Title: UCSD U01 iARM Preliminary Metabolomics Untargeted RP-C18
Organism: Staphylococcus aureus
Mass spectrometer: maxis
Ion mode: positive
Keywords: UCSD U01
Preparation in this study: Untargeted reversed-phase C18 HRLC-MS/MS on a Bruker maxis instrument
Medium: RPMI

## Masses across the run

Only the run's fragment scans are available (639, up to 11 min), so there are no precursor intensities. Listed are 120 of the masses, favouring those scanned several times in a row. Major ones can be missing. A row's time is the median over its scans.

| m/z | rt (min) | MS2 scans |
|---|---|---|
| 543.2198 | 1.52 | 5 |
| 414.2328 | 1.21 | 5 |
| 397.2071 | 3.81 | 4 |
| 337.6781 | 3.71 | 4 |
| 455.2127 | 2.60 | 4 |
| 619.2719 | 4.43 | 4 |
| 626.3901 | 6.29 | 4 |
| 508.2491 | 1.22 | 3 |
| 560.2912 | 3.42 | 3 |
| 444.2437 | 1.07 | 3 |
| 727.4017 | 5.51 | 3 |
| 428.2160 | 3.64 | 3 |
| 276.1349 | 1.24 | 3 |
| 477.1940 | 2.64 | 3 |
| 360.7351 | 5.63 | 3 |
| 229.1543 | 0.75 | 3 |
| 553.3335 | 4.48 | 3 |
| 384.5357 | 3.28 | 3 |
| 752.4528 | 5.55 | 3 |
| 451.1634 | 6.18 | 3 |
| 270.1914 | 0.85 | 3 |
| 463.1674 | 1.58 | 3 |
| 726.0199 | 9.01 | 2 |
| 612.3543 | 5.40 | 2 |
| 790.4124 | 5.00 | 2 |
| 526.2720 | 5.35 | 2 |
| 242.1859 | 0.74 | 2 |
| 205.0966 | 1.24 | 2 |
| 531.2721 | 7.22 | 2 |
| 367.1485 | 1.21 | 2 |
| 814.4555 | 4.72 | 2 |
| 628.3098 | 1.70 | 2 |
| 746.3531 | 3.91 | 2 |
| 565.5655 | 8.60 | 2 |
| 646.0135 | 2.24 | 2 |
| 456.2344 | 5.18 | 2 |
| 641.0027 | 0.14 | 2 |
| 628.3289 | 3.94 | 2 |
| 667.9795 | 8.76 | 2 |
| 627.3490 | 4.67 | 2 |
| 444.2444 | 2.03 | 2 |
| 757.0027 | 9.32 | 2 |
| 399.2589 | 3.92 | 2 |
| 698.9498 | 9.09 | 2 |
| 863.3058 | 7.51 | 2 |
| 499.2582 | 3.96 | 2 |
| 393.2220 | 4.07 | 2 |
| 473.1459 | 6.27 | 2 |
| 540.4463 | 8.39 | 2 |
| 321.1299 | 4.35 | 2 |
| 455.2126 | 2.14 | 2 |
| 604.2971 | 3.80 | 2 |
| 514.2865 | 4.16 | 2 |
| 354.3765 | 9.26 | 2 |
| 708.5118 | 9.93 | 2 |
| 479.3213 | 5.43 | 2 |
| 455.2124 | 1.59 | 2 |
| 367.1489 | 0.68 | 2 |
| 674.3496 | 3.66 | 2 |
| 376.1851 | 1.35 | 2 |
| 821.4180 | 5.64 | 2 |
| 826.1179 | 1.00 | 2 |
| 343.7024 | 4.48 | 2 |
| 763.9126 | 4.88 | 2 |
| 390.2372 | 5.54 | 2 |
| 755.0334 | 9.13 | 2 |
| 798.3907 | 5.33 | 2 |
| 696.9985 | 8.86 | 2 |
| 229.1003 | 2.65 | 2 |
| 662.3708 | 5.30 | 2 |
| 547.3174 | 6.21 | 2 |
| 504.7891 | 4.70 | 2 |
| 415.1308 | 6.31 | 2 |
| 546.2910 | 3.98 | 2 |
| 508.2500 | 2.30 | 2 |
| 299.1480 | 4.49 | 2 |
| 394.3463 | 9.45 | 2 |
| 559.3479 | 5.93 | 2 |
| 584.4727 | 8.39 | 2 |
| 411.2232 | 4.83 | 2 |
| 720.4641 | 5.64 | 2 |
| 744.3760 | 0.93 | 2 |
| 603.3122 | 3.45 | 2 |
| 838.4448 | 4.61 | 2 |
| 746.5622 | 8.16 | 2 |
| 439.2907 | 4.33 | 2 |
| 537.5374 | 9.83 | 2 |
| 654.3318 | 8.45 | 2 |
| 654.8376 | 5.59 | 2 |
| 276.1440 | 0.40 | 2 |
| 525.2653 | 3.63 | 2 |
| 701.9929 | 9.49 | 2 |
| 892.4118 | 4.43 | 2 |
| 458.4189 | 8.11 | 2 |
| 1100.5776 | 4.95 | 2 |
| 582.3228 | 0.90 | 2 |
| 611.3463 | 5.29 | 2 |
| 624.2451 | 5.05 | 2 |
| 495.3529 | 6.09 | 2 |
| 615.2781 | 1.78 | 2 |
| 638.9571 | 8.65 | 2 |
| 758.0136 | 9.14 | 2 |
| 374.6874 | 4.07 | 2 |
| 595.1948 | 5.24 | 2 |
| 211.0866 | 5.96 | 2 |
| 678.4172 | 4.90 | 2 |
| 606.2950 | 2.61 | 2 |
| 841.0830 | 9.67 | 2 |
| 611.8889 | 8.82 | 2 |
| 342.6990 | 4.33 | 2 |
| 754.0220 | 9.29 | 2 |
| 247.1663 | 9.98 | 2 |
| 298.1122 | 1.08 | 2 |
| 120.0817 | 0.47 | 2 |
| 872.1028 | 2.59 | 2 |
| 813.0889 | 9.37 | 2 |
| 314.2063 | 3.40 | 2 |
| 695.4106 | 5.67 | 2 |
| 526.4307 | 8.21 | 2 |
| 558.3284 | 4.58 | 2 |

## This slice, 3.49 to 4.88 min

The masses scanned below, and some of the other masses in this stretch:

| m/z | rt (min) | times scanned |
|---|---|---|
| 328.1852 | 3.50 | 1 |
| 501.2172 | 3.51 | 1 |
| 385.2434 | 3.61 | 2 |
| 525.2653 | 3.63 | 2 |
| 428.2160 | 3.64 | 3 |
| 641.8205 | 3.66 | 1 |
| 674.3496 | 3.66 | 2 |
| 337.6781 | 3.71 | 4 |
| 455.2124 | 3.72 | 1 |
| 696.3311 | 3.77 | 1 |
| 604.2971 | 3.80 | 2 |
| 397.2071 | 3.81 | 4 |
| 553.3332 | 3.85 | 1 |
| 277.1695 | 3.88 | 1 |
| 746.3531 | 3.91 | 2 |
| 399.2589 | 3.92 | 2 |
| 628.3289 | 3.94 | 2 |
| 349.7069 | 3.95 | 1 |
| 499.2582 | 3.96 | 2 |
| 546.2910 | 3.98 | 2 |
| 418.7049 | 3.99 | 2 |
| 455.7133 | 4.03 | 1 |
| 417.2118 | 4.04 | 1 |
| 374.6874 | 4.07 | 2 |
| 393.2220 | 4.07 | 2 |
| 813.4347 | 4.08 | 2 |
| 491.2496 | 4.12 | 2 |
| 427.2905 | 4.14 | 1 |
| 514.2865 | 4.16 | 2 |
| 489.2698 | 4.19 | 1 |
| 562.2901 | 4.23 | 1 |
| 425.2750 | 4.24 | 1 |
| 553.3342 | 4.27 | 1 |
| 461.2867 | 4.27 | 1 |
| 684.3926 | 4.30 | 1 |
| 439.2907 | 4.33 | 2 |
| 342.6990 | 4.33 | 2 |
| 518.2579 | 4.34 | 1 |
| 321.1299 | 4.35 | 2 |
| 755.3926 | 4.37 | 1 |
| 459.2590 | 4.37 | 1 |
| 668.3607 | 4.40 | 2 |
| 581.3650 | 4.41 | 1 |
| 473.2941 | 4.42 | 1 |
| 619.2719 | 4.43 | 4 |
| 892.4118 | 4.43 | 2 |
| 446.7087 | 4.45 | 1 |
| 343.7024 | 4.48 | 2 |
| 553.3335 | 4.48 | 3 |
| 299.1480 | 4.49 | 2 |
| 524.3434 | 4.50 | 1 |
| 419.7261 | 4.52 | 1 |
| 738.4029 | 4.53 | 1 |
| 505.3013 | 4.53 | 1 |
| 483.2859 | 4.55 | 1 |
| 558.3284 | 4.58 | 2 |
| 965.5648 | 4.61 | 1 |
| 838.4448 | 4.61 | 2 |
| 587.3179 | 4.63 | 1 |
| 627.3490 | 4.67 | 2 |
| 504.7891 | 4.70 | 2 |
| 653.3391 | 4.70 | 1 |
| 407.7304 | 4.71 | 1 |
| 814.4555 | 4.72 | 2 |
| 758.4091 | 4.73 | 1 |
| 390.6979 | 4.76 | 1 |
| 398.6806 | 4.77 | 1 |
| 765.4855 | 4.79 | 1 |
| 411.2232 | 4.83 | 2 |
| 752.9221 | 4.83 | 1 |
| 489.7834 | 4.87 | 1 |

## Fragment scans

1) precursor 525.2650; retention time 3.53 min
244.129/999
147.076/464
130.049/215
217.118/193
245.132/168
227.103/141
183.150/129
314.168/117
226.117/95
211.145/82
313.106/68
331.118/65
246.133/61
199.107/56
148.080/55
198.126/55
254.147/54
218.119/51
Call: Tentative composition C23H37N6O8+.
Assigned peaks: 130.049 C5H8NO3+; 147.076 C5H11N2O3+; 183.150 C10H19N2O+; 211.145 C11H19N2O2+; 217.118 C9H17N2O4+; 254.147 C7H20N5O5+; 313.106 C13H17N2O7+

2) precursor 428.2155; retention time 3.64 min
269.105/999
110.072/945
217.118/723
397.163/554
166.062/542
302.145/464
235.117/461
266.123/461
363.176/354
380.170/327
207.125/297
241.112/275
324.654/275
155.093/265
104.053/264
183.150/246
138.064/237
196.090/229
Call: No formula scored well. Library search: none.

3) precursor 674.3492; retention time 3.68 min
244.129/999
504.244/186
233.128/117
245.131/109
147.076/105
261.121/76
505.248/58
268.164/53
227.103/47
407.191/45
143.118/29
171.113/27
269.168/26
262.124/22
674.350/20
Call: Tentatively CC(N)C(=O)NC(C(=O)N1CCCC1C(=O)NC(Cc1ccc(O)cc1)C(=O)N1CCCC1C(=O)NC(CCC(N)=O)C(=O)O)C(C)C or a related isomer (C32H47N7O9, [M+H]+).
Assigned peaks: 147.076 C5H11N2O3+; 233.128 C13H17N2O2+; 674.350 C32H48N7O9+ precursor

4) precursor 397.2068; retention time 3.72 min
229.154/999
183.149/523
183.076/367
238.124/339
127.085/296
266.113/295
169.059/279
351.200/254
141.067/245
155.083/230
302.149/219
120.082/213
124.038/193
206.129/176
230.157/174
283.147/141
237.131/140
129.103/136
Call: C18H29N4O6+; most likely C18H28N4O6 as [M+H]+. No structure assigned. Class: Polypeptides. A better scan would help confirm this.
Assigned peaks: 120.082 C8H10N+; 127.085 C6H11N2O+; 129.103 C6H13N2O+; 141.067 C6H9N2O2+; 155.083 C7H11N2O2+; 183.076 C8H11N2O3+; 183.149 C10H19N2O+; 206.129 C11H16N3O+; 229.154 C11H21N2O3+; 238.124 C16H16NO+; 266.113 C12H16N3O4+; 283.147 C17H19N2O2+; 302.149 C16H20N3O3+; 351.200 C17H27N4O4+ loss of CH2O2
Structure candidates for C18H28N4O6 [M+H]+, most likely first: CCC(C)C(NC(=O)C1CCCN1C(=O)CNC(=O)C1CCC(=O)N1)C(=O)O (in silico): 10%; CC(C)CC(NC(=O)C1CCCN1C(=O)CNC(=O)C1CCC(=O)N1)C(=O)O (in silico): 5%; other: 85%

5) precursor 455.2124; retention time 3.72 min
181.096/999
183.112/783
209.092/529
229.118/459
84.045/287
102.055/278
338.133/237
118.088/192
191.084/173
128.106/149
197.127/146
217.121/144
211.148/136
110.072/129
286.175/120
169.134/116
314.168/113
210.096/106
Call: C20H31N4O8+; most likely C20H30N4O8 as [M+H]+. No structure assigned.
Assigned peaks: 84.045 C4H6NO+; 102.055 C4H8NO2+; 110.072 C5H8N3+; 118.088 C5H12NO2+; 169.134 C9H17N2O+; 181.096 C9H13N2O2+; 183.112 C9H15N2O2+; 191.084 C10H11N2O2+; 197.127 C5H17N4O4+; 209.092 C10H13N2O3+; 211.148 C16H19+; 229.118 C10H17N2O4+; 286.175 C13H24N3O4+; 338.133 C15H20N3O6+

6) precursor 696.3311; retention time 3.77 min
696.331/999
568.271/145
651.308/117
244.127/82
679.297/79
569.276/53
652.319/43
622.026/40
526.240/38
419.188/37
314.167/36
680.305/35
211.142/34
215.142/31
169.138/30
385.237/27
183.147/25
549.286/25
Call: C32H47N7NaO9+; most likely C32H47N7O9 as [M+Na]+. No structure assigned. Another ion of the same compound would help confirm this.
Assigned peaks: 183.147 C8H20N2NaO+; 651.308 C31H44N6NaO8+ loss of CH3NO; 680.305 C31H43N7NaO9+ loss of CH4; 696.331 C32H47N7NaO9+ precursor

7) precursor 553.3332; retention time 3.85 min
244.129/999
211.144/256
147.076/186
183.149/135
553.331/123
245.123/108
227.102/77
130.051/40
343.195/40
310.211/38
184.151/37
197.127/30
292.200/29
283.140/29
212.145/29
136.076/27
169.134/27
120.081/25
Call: Tentatively CC(C)CC(N)C(=O)N1CCCC1C(=O)NC(C(=O)N1CCCC1C(=O)NC(CCC(N)=O)C(=O)O)C(C)C or a related isomer (C26H44N6O7, [M+H]+).
Assigned peaks: 147.076 C5H11N2O3+; 183.149 C10H19N2O+; 553.331 C26H45N6O7+ precursor

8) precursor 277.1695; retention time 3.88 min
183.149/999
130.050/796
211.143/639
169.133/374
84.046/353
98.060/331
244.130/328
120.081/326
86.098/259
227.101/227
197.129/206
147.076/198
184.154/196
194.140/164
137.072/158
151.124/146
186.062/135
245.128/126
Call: Fragments with one fitting formula: 86.098 C5H12N+, 84.046 C4H6NO+. No formula scored well. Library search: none.

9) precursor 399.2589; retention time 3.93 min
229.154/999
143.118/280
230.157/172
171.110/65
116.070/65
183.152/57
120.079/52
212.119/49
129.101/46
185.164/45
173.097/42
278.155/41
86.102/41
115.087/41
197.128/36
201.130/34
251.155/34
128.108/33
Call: C19H35N4O5+; most likely C19H34N4O5 as [M+H]+. No structure assigned.
Assigned peaks: 115.087 C5H11N2O+; 116.070 C5H10NO2+; 143.118 C7H15N2O+; 173.097 C12H13O+; 183.152 C10H19N2O+; 185.164 C10H21N2O+; 212.119 C13H14N3+; 229.154 C11H21N2O3+
Structure candidates for C19H34N4O5 [M+H]+, most likely first: CCC(C)C(NC(=O)C1CCCN1C(=O)C(NC(=O)C(C)N)C(C)C)C(=O)O: 20%; CCC(C)C(NC(=O)C1CCCN1C(=O)C(NC(=O)CN)C(C)CC)C(=O)O (in silico): 4%; other: 76%

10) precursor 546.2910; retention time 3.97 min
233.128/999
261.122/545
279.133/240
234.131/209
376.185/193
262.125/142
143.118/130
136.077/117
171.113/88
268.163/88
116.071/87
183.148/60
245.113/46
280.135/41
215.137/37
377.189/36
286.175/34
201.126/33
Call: Tentatively CC(N)C(=O)NC(C(=O)N1CCCC1C(=O)NC(Cc1ccc(O)cc1)C(=O)N1CCCC1C(=O)O)C(C)C or a related isomer (C27H39N5O7, [M+H]+). Class: Polypeptides.
Assigned peaks: 116.071 C5H10NO2+; 136.077 C8H10NO+; 143.118 C7H15N2O+; 171.113 C8H15N2O2+; 245.113 C10H17N2O5+; 268.163 C8H22N5O5+

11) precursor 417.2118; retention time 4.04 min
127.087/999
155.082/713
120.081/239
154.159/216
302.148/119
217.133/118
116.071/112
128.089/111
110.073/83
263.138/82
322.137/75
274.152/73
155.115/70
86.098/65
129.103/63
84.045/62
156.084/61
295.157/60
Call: Tentative composition C21H29N4O5+.
Assigned peaks: 84.045 C4H6NO+; 86.098 C5H12N+; 110.073 C5H8N3+; 116.071 C5H10NO2+; 120.081 C8H10N+; 127.087 C6H11N2O+; 129.103 C6H13N2O+; 154.159 C10H20N+; 155.082 C7H11N2O2+; 302.148 C16H20N3O3+; 322.137 C15H20N3O5+ loss of C6H9N
Structure candidates for C21H28N4O5 [M+H]+, most likely first: NC(Cc1ccccc1)C(=O)N1CCCC1C(=O)NCC(=O)N1CCCC1C(=O)O: 7%; NCC(=O)N1CCCC1C(=O)NC(Cc1ccccc1)C(=O)N1CCCC1C(=O)O (in silico): 5%; CC=C(NC(=O)C(C)N)C(=O)NC(Cc1ccccc1)C(=O)N1CCCC1C(=O)O (in silico): 3%; other: 85%

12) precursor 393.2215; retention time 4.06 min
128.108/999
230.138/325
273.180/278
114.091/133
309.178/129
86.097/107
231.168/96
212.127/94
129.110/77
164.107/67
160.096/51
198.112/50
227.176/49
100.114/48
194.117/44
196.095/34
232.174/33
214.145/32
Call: Tentative composition C17H33N2O8+.
Assigned peaks: 86.097 C5H12N+; 100.114 C6H14N+; 114.091 C6H12NO+; 128.108 C7H14NO+; 160.096 C7H14NO3+; 164.107 C10H14NO+; 194.117 C11H16NO2+; 198.112 C10H16NO3+; 212.127 C11H18NO3+; 227.176 C12H23N2O2+; 230.138 C11H20NO4+; 231.168 C11H23N2O3+; 273.180 C13H25N2O4+

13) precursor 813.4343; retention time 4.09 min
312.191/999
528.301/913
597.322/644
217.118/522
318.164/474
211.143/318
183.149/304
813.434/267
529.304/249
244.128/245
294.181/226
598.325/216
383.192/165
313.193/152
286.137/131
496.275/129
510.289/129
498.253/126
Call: C36H61N8O13+; most likely C36H60N8O13 as [M+H]+. No structure assigned.
Assigned peaks: 183.149 C10H19N2O+; 813.434 C36H61N8O13+ precursor

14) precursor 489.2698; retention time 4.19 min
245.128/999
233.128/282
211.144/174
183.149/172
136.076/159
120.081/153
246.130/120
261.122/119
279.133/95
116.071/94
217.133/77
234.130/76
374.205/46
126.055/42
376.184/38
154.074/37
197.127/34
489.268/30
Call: Tentatively CC(C)CC(N)C(=O)N1CCCC1C(=O)NC(Cc1ccc(O)cc1)C(=O)N1CCCC1C(=O)O or a related isomer (C25H36N4O6, [M+H]+). Class: Polypeptides.
Assigned peaks: 116.071 C5H10NO2+; 120.081 C8H10N+; 126.055 C6H8NO2+; 136.076 C8H10NO+; 183.149 C10H19N2O+; 211.144 C11H19N2O2+; 374.205 C20H28N3O4+; 489.268 C25H37N4O6+ precursor
Structure candidates for C25H36N4O6 [M+H]+, most likely first: CC(C)CC(N)C(=O)N1CCCC1C(=O)NC(Cc1ccc(O)cc1)C(=O)N1CCCC1C(=O)O: 18%; CCC(C)C(N)C(=O)N1CCCC1C(=O)NC(Cc1ccc(O)cc1)C(=O)N1CCCC1C(=O)O (in silico): 4%; other: 78%

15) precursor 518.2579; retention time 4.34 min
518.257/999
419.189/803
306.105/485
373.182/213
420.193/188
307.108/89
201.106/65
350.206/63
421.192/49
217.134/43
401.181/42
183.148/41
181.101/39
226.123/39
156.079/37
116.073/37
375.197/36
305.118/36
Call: C23H37N5NaO7+; most likely C23H37N5O7 as [M+Na]+. No structure assigned.
Assigned peaks: 305.118 C20H17O3+; 419.189 C18H28N4NaO6+ loss of C5H9NO; 518.257 C23H37N5NaO7+ precursor

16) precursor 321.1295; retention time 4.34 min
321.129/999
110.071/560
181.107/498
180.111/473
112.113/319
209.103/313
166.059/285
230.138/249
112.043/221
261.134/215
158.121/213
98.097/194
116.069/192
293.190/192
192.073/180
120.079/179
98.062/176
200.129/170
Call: Mass differences fit C2H8NO4P to 180.111. Fragments with one fitting formula: 116.069 C5H10NO2+, 112.113 C7H14N+, 98.097 C6H12N+, 98.062 C5H8NO+. No formula scored well. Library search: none.

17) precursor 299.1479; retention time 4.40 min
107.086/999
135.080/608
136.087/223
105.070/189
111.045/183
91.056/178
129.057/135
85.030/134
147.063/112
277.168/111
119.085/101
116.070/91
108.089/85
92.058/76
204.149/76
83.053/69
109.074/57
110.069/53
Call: C15H23O6+; most likely C15H22O6 as [M+H]+. No structure assigned. A better scan would help confirm this.
Assigned peaks: 85.030 C4H5O2+; 91.056 C7H7+; 105.070 C8H9+; 107.086 C8H11+; 111.045 C6H7O2+; 119.085 C9H11+; 135.080 C9H11O+
Structure candidates for C15H22O6 [M+H]+, most likely first: Cc1ccc(C2OCC(O)C(C(O)C(O)CO)O2)cc1C: 14%; Cc1ccc(C2OC(CO)C(O)C(C(O)CO)O2)cc1C: 7%; Cc1ccc(C2OCC(O)C(C(O)C(O)CO)O2)c(C)c1: 5%; other: 74%

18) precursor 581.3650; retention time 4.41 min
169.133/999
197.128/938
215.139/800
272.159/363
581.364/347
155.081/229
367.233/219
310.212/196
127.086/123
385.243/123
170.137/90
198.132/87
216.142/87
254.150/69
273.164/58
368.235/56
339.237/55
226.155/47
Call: Tentatively CC(C)CC(NC(=O)C(NC(=O)C1CCCN1)C(C)C)C(=O)NCC(=O)N1CCCC1C(=O)NC(C(=O)O)C(C)C or a related isomer (C28H48N6O7, [M+H]+). Class: Polypeptides.
Assigned peaks: 155.081 C7H11N2O2+; 169.133 C9H17N2O+; 197.128 C10H17N2O2+; 215.139 C10H19N2O3+; 226.155 C11H20N3O2+; 254.150 C12H20N3O3+; 581.364 C28H49N6O7+ precursor
Structure candidates for C28H48N6O7 [M+H]+, most likely first: CC(C)CC(NC(=O)C(NC(=O)C1CCCN1)C(C)C)C(=O)NCC(=O)N1CCCC1C(=O)NC(C(=O)O)C(C)C: 20%; other: 80%

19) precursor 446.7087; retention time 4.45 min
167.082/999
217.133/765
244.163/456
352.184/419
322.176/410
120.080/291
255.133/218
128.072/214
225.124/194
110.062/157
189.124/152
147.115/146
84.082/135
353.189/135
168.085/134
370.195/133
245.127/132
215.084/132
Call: Fragments with one fitting formula: 110.062 C6H8NO+, 84.082 C5H10N+. No formula scored well. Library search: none.

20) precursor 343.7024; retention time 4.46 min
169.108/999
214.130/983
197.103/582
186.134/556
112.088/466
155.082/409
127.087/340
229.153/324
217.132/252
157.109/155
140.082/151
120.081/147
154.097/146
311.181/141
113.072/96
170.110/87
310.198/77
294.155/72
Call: Fragments with one fitting formula: 113.072 C5H9N2O+. No formula scored well. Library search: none.

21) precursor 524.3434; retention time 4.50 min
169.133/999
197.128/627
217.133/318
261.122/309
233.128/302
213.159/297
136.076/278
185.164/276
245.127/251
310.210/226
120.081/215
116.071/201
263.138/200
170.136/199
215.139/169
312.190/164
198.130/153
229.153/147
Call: Tentative composition C26H46N5O6+.
Assigned peaks: 116.071 C5H10NO2+; 120.081 C8H10N+; 136.076 C8H10NO+; 185.164 C10H21N2O+; 215.139 C10H19N2O3+; 229.153 C11H21N2O3+

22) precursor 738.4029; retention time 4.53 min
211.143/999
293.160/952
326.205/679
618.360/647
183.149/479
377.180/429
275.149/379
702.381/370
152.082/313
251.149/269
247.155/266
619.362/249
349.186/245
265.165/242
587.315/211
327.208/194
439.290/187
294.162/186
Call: C34H56N7O11+; most likely C34H55N7O11 as [M+H]+. No structure assigned.
Assigned peaks: 152.082 C7H10N3O+; 183.149 C10H19N2O+; 702.381 C34H52N7O9+ loss of 2 H2O

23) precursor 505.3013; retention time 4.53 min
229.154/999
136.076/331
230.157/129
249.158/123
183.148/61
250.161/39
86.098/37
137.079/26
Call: Tentatively CCC(C)C(NC(=O)C1CCCN1C(=O)C(NC(=O)C(N)Cc1ccc(O)cc1)C(C)CC)C(=O)O or a related isomer (C26H40N4O6, [M+H]+).
Assigned peaks: 136.076 C8H10NO+; 183.148 C10H19N2O+; 229.154 C11H21N2O3+
Structure candidates for C26H40N4O6 [M+H]+, most likely first: CCC(C)C(NC(=O)C1CCCN1C(=O)C(NC(=O)C(N)Cc1ccc(O)cc1)C(C)CC)C(=O)O: 38%; CCC(C)C(NC(=O)C1CCCN1C(=O)C(CC(C)C)NC(=O)C(N)Cc1ccc(O)cc1)C(=O)O (in silico): 3%; CCC(C)C(NC(=O)C(N)Cc1ccc(O)cc1)C(=O)N1CCCC1C(=O)NC(CC(C)C)C(=O)O (in silico): 3%; other: 56%

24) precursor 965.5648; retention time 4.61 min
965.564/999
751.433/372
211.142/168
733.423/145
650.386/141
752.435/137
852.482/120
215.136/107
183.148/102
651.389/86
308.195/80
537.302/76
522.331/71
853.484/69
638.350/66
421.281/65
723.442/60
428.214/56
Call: C45H77N10O13+; most likely C45H76N10O13 as [M+H]+. No structure assigned. Class: Polypeptides.
Structure candidates for C45H76N10O13 [M+H]+, most likely first: CCC(C)C(N)C(=O)N1CCCC1C(=O)N1CCCC1C(=O)NC(CC(C)C)C(=O)NC(C(=O)NC(CCC(N)=O)C(=O)NC(C(=O)N1CCCC1C(=O)NC(C(=O)O)C(C)C)C(C)O)C(C)O: 51%; other: 49%

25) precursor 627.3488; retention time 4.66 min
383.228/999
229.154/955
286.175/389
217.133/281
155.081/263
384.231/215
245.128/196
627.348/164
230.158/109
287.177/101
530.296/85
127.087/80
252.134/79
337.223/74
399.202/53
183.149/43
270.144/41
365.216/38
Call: [M+H]+ of C32H46N6O7; probably Isoleucine, L-prolyl-phenylalanyl-prolylglycyl-prolyl-, CCC(C)C(NC(=O)C1CCCN1C(=O)CNC(=O)C1CCCN1C(=O)C(Cc1ccccc1)NC(=O)C1CCCN1)C(=O)O or a near isomer. Class: Polypeptides.
Assigned peaks: 127.087 C6H11N2O+; 155.081 C7H11N2O2+; 229.154 C11H21N2O3+; 530.296 C27H40N5O6+ loss of C5H7NO; 627.348 C32H47N6O7+ precursor

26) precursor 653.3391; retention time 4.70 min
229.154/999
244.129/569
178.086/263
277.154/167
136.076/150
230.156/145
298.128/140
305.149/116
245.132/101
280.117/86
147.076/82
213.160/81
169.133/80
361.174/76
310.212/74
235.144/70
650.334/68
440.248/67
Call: C31H49N4O11+; most likely C31H48N4O11 as [M+H]+. No structure assigned. A better scan would help confirm this.
Assigned peaks: 136.076 C8H10NO+; 147.076 C5H11N2O3+; 169.133 C9H17N2O+; 178.086 C10H12NO2+; 213.160 C11H21N2O2+; 229.154 C11H21N2O3+; 235.144 C13H19N2O2+; 244.129 C10H18N3O4+; 310.212 C16H28N3O3+

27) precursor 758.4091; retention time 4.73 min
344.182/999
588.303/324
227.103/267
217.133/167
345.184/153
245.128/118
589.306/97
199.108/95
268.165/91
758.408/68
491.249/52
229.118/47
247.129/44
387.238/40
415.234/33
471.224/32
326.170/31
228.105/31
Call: C37H56N7O10+; most likely C37H55N7O10 as [M+H]+. No structure assigned. Class: Carboxylic acids and derivatives.
Assigned peaks: 199.108 C9H15N2O3+; 217.133 C13H17N2O+; 758.408 C37H56N7O10+ precursor
Structure candidates for C37H55N7O10 [M+H]+, most likely first: CC(NC(=O)C(N)C(C)C)C(=O)N1CCCC1C(=O)NC(Cc1ccccc1)C(=O)N1CCCC1C(=O)NC(CCC(=O)O)C(=O)NC(C(=O)O)C(C)C (in silico): 22%; other: 78%

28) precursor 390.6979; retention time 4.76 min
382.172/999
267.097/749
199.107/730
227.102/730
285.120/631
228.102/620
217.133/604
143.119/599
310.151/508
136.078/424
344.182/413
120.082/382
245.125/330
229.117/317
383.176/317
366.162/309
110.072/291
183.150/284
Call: No formula scored well. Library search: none.

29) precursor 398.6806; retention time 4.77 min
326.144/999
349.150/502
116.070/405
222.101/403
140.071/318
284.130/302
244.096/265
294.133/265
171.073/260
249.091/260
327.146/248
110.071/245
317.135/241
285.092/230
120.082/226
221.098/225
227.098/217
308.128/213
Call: Fragments with one fitting formula: 120.082 C8H10N+, 116.070 C5H10NO2+. No formula scored well. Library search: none.

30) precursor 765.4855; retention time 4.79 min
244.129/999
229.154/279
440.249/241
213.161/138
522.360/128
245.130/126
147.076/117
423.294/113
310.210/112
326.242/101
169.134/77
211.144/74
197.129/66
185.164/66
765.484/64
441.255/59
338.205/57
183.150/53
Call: C37H65N8O9+; most likely C37H64N8O9 as [M+H]+. No structure assigned.
Assigned peaks: 169.134 C9H17N2O+; 183.150 C10H19N2O+; 213.161 C11H21N2O2+; 310.210 C11H28N5O5+; 338.205 C12H28N5O6+; 765.484 C37H65N8O9+ precursor

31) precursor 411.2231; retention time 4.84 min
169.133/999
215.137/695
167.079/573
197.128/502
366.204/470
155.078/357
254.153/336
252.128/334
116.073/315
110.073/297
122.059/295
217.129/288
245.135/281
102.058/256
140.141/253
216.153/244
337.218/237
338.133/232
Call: Mass differences fit CH3NO to 366.204. No formula scored well. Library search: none.

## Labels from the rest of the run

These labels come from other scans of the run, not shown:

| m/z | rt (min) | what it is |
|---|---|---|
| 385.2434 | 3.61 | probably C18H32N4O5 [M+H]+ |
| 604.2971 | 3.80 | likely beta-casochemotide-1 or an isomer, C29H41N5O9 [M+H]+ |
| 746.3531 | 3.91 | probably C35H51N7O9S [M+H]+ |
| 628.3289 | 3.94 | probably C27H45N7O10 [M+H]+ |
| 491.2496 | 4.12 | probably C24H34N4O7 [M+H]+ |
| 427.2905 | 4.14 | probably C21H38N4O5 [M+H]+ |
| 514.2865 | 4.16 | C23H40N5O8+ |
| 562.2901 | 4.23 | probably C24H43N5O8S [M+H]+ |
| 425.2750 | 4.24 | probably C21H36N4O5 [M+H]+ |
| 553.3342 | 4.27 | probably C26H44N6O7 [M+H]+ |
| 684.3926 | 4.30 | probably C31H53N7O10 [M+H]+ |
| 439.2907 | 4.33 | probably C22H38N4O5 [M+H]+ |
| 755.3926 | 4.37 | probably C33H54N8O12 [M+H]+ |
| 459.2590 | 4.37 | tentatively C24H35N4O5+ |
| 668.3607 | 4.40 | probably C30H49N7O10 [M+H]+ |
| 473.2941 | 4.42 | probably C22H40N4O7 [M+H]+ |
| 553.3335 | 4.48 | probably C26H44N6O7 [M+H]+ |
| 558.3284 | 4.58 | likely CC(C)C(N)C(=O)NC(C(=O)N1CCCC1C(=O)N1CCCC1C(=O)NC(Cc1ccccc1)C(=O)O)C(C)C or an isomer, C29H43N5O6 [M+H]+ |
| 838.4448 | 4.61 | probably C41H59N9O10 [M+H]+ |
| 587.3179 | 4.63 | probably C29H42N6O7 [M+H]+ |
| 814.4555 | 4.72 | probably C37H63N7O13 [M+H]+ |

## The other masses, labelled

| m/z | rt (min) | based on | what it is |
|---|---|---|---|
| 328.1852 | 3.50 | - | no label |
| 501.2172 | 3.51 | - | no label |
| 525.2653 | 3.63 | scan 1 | tentatively C23H37N6O8+ |
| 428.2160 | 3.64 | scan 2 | no label |
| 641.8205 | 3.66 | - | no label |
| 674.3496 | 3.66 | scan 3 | tentatively CC(N)C(=O)NC(C(=O)N1CCCC1C(=O)NC(Cc1ccc(O)cc1)C(=O)N1CCCC1C(=O)NC(CCC(N)=O)C(=O)O)C(C)C or an isomer, C32H47N7O9 [M+H]+ |
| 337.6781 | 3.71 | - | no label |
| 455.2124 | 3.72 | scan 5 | probably C20H30N4O8 [M+H]+ |
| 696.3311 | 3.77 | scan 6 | probably C32H47N7O9 [M+Na]+ |
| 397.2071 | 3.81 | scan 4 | probably C18H28N4O6 [M+H]+ |
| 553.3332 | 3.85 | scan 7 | tentatively CC(C)CC(N)C(=O)N1CCCC1C(=O)NC(C(=O)N1CCCC1C(=O)NC(CCC(N)=O)C(=O)O)C(C)C or an isomer, C26H44N6O7 [M+H]+ |
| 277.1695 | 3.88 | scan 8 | no label |
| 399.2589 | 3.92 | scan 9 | probably C19H34N4O5 [M+H]+ |
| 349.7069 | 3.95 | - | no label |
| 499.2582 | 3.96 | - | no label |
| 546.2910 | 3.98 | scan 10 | tentatively CC(N)C(=O)NC(C(=O)N1CCCC1C(=O)NC(Cc1ccc(O)cc1)C(=O)N1CCCC1C(=O)O)C(C)C or an isomer, C27H39N5O7 [M+H]+ |
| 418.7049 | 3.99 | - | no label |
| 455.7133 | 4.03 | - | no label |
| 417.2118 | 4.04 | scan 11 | tentatively C21H29N4O5+ |
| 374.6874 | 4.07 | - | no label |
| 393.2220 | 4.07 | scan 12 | tentatively C17H33N2O8+ |
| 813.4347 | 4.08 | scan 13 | probably C36H60N8O13 [M+H]+ |
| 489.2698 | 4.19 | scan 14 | tentatively CC(C)CC(N)C(=O)N1CCCC1C(=O)NC(Cc1ccc(O)cc1)C(=O)N1CCCC1C(=O)O or an isomer, C25H36N4O6 [M+H]+ |
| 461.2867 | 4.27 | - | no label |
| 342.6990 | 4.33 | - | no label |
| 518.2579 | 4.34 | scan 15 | probably C23H37N5O7 [M+Na]+ |
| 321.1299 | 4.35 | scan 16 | no label |
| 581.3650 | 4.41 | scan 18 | tentatively CC(C)CC(NC(=O)C(NC(=O)C1CCCN1)C(C)C)C(=O)NCC(=O)N1CCCC1C(=O)NC(C(=O)O)C(C)C or an isomer, C28H48N6O7 [M+H]+ |
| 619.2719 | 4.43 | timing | probably [2M+Na]+ of the molecule that gives 299.1480 (C15H22O6) |
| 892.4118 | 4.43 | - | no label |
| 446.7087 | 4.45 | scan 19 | no label |
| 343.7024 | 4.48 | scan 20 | no label |
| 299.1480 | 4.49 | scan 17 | probably C15H22O6 [M+H]+ |
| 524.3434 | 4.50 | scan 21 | tentatively C26H46N5O6+ |
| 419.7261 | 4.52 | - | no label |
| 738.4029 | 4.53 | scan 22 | probably C34H55N7O11 [M+H]+ |
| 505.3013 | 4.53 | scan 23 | tentatively CCC(C)C(NC(=O)C1CCCN1C(=O)C(NC(=O)C(N)Cc1ccc(O)cc1)C(C)CC)C(=O)O or an isomer, C26H40N4O6 [M+H]+ |
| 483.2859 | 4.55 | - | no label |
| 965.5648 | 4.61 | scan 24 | probably C45H76N10O13 [M+H]+ |
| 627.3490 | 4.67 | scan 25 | likely Isoleucine, L-prolyl-phenylalanyl-prolylglycyl-prolyl- or an isomer, C32H46N6O7 [M+H]+ |
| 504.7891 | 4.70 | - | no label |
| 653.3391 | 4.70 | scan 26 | probably C31H48N4O11 [M+H]+ |
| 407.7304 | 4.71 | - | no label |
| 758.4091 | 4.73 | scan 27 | probably C37H55N7O10 [M+H]+ |
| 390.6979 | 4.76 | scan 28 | no label |
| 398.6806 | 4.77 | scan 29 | no label |
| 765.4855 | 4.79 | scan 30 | probably C37H64N8O9 [M+H]+ |
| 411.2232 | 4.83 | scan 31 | no label |
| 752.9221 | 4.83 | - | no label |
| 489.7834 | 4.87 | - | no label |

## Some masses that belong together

- At 4.49 min, 2 masses probably come from one molecule, C15H22O6: 299.1480 [M+H]+ and 619.2719 [2M+Na]+.